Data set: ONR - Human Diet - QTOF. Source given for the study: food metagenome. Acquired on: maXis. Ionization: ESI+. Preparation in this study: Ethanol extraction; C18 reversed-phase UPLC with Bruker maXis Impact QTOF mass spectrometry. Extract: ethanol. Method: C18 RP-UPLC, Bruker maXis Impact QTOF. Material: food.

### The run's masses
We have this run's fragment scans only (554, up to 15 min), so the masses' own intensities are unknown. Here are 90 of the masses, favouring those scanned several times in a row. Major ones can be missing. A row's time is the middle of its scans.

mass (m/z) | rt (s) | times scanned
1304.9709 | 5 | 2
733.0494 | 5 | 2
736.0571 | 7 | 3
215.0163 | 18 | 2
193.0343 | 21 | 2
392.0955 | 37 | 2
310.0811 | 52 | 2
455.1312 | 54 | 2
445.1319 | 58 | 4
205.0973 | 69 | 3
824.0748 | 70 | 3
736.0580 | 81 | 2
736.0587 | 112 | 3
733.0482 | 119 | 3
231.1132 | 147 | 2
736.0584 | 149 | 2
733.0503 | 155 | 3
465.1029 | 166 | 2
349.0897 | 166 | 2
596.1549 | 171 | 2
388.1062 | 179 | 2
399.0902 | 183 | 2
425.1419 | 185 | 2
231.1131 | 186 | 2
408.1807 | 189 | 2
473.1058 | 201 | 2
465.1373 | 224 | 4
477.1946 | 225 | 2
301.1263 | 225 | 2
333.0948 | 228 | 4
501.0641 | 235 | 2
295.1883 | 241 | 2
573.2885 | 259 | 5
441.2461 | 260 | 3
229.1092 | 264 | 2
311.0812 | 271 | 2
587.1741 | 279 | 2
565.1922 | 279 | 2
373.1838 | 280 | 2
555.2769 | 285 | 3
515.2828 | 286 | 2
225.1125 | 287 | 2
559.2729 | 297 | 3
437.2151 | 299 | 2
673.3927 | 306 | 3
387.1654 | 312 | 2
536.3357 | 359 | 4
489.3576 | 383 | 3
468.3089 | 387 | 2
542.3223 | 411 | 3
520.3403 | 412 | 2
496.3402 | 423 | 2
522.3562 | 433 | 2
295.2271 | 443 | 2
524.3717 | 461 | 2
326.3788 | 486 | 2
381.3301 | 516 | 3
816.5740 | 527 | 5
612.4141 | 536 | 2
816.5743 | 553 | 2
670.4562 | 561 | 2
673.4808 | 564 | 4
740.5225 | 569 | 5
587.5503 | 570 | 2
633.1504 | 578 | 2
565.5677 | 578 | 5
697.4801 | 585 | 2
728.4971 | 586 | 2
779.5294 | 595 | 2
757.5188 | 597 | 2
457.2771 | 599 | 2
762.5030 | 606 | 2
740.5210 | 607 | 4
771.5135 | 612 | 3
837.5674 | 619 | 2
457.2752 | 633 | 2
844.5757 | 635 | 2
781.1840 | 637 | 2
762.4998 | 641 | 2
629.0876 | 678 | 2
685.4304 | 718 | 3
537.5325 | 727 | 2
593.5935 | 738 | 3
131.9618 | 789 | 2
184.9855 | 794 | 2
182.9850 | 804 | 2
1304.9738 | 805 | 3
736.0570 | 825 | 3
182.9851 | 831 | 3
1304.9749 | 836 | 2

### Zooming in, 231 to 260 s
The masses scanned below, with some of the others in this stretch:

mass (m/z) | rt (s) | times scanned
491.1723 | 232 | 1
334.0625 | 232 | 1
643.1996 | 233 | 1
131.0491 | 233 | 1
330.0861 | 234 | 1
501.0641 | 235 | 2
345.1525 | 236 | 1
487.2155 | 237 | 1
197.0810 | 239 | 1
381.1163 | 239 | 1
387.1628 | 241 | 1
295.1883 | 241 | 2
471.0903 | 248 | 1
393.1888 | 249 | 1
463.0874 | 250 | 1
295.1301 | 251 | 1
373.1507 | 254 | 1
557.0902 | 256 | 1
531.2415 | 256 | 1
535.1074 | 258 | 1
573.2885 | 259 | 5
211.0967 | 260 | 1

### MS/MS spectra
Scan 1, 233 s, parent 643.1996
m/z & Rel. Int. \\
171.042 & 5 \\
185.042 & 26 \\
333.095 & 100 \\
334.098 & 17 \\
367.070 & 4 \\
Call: Fragments: 333.095 C15H18NaO7+, 185.042 C6H10NaO5+, 171.042 C9H8NaO2+. Ion formula C30H36NaO14+; adduct and structure open. (p = 1.00)

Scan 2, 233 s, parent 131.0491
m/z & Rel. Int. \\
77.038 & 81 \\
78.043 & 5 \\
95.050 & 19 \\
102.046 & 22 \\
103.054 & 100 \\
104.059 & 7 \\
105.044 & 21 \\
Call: Fragments: 103.054 C8H7+, 77.038 C6H5+. Ion formula C9H7O+; adduct and structure open. (p = 1.00)

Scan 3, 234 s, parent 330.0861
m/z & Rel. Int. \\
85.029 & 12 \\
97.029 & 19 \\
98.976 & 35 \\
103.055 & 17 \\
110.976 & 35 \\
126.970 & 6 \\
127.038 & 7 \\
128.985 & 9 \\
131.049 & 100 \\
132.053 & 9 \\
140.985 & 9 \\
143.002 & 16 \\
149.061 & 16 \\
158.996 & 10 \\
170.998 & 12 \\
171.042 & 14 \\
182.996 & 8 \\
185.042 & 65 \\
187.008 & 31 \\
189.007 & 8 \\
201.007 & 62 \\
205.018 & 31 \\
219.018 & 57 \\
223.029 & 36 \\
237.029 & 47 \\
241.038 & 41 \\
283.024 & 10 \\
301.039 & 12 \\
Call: Low-mass fragments fit 97.029 C5H5O2+, 85.029 C4H5O2+. No formula scored well. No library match.

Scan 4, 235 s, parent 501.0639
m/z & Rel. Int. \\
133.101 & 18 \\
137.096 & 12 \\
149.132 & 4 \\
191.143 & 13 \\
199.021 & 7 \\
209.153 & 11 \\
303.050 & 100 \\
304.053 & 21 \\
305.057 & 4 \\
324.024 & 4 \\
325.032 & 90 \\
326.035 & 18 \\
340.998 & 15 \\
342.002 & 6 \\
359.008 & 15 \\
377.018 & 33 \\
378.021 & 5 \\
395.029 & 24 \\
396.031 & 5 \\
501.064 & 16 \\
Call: Losses from the precursor: C6H8O6 to 325.032. Ion formula C21H18NaO13+; adduct and structure open. This scan alone may not settle the call. (p = 0.95)

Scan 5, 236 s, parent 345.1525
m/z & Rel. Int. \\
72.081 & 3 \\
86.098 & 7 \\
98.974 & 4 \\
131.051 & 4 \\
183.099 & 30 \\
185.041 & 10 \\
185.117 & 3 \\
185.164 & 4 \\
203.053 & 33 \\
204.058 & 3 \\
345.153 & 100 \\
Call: Losses from the precursor: C6H10O5 to 183.099. Low-mass fragments fit 72.081 C4H10N+. No formula scored well. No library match.

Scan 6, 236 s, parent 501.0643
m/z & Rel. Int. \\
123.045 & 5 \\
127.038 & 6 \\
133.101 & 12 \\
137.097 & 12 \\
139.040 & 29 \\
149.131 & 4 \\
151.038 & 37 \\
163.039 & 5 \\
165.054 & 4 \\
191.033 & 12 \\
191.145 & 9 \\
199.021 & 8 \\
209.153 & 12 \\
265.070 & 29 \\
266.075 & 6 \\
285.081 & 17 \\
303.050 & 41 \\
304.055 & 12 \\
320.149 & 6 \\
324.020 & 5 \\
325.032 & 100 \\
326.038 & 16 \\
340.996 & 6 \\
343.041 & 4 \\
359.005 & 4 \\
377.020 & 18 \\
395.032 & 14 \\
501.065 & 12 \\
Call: Assigned ions: 325.032 C15H10NaO7+, 303.050 C15H11O7+. Ion formula C21H18NaO13+; adduct and structure open. (p = 0.97)

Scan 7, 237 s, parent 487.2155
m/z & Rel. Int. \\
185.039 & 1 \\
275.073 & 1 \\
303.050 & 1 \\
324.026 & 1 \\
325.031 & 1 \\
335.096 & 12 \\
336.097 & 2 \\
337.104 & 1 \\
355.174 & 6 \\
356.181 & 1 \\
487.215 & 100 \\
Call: Assigned ions: 355.174 C16H28NaO7+, 335.096 C11H20NaO10+. Ion C21H36NaO11+, likely [M+Na]+ of C21H36O11; structure open. (p = 0.96)

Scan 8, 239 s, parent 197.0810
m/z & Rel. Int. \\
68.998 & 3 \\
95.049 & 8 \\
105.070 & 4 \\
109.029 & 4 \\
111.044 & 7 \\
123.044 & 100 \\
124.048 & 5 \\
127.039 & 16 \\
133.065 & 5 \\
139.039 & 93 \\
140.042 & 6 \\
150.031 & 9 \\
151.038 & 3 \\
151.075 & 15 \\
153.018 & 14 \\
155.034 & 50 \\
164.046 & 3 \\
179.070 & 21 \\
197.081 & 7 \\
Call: Losses from the precursor: H2O to 179.070, C3H6 to 155.034, CH2O2 to 151.075. Tentatively 1-(2,4,6-trihydroxyphenyl)butan-1-one, CCCC(=O)c1c(O)cc(O)cc1O (C10H12O4, [M+H]+). (p = 0.53). Likely class: Organooxygen compounds.
Candidates for C10H12O4 [M+H]+, with the chance of each:
1-(2,4,6-trihydroxyphenyl)butan-1-one, CCCC(=O)c1c(O)cc(O)cc1O (53%)
2',4',5'-Trihydroxybutyrophenone, CCCC(=O)c1cc(O)c(O)cc1O (17%)
1-(2,3,5-trihydroxyphenyl)butan-1-one, CCCC(=O)c1cc(O)cc(O)c1O (3%)
1-(2,3,4-trihydroxyphenyl)butan-1-one, CCCC(=O)c1ccc(O)c(O)c1O (3%)
not listed (24%)

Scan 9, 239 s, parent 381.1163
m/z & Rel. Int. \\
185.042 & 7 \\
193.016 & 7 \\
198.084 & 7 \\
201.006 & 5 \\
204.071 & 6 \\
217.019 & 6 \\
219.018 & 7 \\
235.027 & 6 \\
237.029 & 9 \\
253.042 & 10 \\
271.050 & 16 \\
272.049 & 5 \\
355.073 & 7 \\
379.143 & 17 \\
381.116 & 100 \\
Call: Ion formula C16H22NaO9+; adduct and structure open. Another ion of the same compound would help confirm this.

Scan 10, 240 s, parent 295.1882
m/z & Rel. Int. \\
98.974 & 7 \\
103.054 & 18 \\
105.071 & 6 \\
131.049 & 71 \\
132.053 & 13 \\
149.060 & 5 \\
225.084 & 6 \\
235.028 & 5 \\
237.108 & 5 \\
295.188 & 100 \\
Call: No formula scored well. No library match.

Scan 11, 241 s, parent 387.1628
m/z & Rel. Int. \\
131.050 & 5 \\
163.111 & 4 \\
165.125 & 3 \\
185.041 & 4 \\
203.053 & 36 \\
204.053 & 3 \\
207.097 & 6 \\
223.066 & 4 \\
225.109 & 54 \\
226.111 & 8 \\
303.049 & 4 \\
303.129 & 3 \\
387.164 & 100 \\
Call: Losses from the precursor: C6H10O5 to 225.109. Assigned ions: 203.053 C6H12NaO6+, 165.125 C9H18NaO+, 163.111 C11H15O+, 131.050 C9H7O+. Ion C16H28NaO9+, likely [M+Na]+ of C16H28O9; structure open.

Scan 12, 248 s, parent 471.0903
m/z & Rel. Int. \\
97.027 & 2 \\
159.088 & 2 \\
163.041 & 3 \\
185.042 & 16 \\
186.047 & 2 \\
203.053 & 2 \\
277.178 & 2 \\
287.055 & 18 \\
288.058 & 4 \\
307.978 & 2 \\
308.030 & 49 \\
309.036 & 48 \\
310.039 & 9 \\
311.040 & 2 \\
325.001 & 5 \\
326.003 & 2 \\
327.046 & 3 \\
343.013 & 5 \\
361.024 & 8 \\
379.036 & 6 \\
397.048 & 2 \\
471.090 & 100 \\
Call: Losses from the precursor: C6H10O5 to 309.036. Peaks explained: 309.036 C15H10NaO6+, 287.055 C15H11O6+, 185.042 C6H10NaO5+. Likely Kaempferol-3-O-glucoside, O=c1c(OC2OC(CO)C(O)C(O)C2O)c(-c2ccc(O)cc2)oc2cc(O)cc(O)c12 or a close isomer (C21H20O11, [M+Na]+). (p = 0.76). Likely class: Flavonoids.
Candidates for C21H20O11 [M+Na]+, with the chance of each:
Kaempferol-3-O-glucoside, O=c1c(OC2OC(CO)C(O)C(O)C2O)c(-c2ccc(O)cc2)oc2cc(O)cc(O)c12 (39%)
O=c1cc2oc(-c3ccc(O)c(O)c3)c(OC3OC(CO)C(O)C(O)C3O)cc-2c(O)c1 (9%)
O=c1c(OCC2OC(O)C(O)C(O)C2O)c(-c2ccc(O)cc2)oc2cc(O)cc(O)c12 (5%)
not listed (47%)

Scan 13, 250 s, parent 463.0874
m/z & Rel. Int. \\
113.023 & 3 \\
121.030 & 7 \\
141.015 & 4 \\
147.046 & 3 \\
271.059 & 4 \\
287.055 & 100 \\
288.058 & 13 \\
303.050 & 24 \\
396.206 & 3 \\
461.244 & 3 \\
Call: Fragment formulas: 303.050 C15H11O7+, 287.055 C15H11O6+. Ion formula C21H19O12+; adduct and structure open. (p = 0.99). Likely class: Flavonoids.
Candidates, with the chance of each:
O=C(O)C1OC(Oc2cc3c(O)cc(O)cc3[o+]c2-c2ccc(O)c(O)c2)C(O)C(O)C1O as [M]+ (10%)
O=C(O)C1OC(Oc2cc(O)c3cc(O)c(-c4ccc(O)c(O)c4)[o+]c3c2)C(O)C(O)C1O as [M]+ (5%)
Luteolin 7-glucuronide, O=C(O)C1OC(Oc2cc(O)c3c(=O)cc(-c4ccc(O)c(O)c4)oc3c2)C(O)C(O)C1O as [M+H]+ (4%)
not listed (81%)

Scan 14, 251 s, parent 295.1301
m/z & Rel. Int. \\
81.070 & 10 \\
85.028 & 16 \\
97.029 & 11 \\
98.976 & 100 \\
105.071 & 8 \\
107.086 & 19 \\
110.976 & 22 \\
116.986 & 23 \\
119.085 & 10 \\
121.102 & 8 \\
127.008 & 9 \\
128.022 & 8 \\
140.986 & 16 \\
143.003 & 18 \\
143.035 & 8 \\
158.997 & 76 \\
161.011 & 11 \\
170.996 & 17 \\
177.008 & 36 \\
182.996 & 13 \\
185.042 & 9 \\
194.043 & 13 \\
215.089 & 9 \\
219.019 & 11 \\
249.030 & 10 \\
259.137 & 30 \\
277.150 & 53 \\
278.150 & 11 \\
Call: Low-mass fragments fit 121.102 C9H13+, 107.086 C8H11+, 85.028 C4H5O2+, 81.070 C6H9+. No formula scored well. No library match.

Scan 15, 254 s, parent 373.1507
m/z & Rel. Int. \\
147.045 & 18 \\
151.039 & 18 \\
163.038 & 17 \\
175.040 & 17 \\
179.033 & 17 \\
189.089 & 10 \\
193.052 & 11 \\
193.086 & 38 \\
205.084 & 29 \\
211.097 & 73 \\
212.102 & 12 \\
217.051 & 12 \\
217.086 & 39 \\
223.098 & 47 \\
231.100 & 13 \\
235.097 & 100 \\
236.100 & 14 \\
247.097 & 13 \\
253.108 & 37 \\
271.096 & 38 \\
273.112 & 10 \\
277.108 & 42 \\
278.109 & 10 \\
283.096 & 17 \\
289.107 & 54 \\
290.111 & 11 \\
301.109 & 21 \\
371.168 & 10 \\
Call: Ion C17H25O9+, likely [M+H]+ of C17H24O9; structure open. (p = 0.96).
Candidates for C17H24O9 [M+H]+, with the chance of each:
CC(C)CC(=O)c1c(O)cc(O)c(C2OC(CO)C(O)C(O)C2O)c1O (in silico) (10%)
CCC(C)C(=O)c1c(O)cc(O)c(C2OC(CO)C(O)C(O)C2O)c1O (in silico) (6%)
not listed (84%)

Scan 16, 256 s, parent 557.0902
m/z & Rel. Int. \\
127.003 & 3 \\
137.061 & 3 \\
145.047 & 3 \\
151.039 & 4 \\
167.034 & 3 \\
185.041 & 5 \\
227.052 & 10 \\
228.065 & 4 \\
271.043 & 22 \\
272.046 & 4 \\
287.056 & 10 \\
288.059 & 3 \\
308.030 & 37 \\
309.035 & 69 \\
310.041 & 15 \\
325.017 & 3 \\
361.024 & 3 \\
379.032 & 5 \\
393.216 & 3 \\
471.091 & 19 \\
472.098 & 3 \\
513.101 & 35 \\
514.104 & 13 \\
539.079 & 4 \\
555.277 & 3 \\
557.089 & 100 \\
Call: Losses from the precursor: CO2 to 513.101, C3H2O3 to 471.091. Peaks explained: 513.101 C23H22NaO12+, 271.043 C9H12NaO8+. Ion C24H22NaO14+, likely [M+Na]+ of C24H22O14; structure open. (p = 0.95). Likely class: Flavonoids.
Candidates for C24H22O14 [M+Na]+, with the chance of each:
UNII-Y21Y84KXUM, O=C(O)CC(=O)OCC1OC(Oc2c(-c3ccc(O)cc3)oc3cc(O)cc(O)c3c2=O)C(O)C(O)C1O (49%)
O=C(O)CC(=O)OC1C(O)C(CO)OC(Oc2c(-c3ccc(O)cc3)oc3cc(O)cc(O)c3c2=O)C1O (13%)
O=C(O)CC(=O)OC1C(CO)OC(Oc2c(-c3ccc(O)cc3)oc3cc(O)cc(O)c3c2=O)C(O)C1O (11%)
not listed (27%)

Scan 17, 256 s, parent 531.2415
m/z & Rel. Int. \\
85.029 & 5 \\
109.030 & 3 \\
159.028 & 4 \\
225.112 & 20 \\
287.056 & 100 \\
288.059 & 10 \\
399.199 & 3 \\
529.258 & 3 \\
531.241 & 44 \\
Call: No formula scored well. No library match.

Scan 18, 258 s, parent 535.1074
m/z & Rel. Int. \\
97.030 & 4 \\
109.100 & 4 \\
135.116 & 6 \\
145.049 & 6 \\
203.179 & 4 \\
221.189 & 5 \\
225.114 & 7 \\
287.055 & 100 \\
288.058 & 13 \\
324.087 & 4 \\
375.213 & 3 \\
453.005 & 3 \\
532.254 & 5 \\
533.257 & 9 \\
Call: Appears at about the same time as scan 16, and together they fit one molecule, C24H22O14, as [M+Na]+ there and [M+H]+ here. So this ion is probably C24H23O14+.

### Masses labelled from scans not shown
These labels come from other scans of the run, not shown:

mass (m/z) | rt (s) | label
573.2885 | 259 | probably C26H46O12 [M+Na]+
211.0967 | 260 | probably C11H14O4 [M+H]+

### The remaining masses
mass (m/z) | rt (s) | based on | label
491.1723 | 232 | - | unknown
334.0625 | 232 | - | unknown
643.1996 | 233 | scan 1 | C30H36NaO14+
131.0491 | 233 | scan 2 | C9H7O+
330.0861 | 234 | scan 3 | unknown
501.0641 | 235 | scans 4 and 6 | probably C21H18NaO13+
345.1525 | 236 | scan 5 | unknown
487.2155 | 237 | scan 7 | probably C21H36O11 [M+Na]+
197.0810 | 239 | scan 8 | tentatively 1-(2,4,6-trihydroxyphenyl)butan-1-one, C10H12O4 [M+H]+
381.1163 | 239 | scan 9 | probably C16H22NaO9+
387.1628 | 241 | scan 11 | probably C16H28O9 [M+Na]+
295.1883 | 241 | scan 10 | unknown
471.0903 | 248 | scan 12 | likely Kaempferol-3-O-glucoside or an isomer, C21H20O11 [M+Na]+
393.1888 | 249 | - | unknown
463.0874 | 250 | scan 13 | C21H19O12+
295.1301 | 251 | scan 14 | unknown
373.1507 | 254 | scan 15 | probably C17H24O9 [M+H]+
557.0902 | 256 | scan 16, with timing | probably [M+Na]+ of the molecule that gives 535.1074 (C24H22O14)
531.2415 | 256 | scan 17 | unknown
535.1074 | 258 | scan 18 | probably C24H22O14 [M+H]+

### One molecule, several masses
- At 258 s, 2 masses probably come from one molecule, C24H22O14: 535.1074 [M+H]+ and 557.0902 [M+Na]+.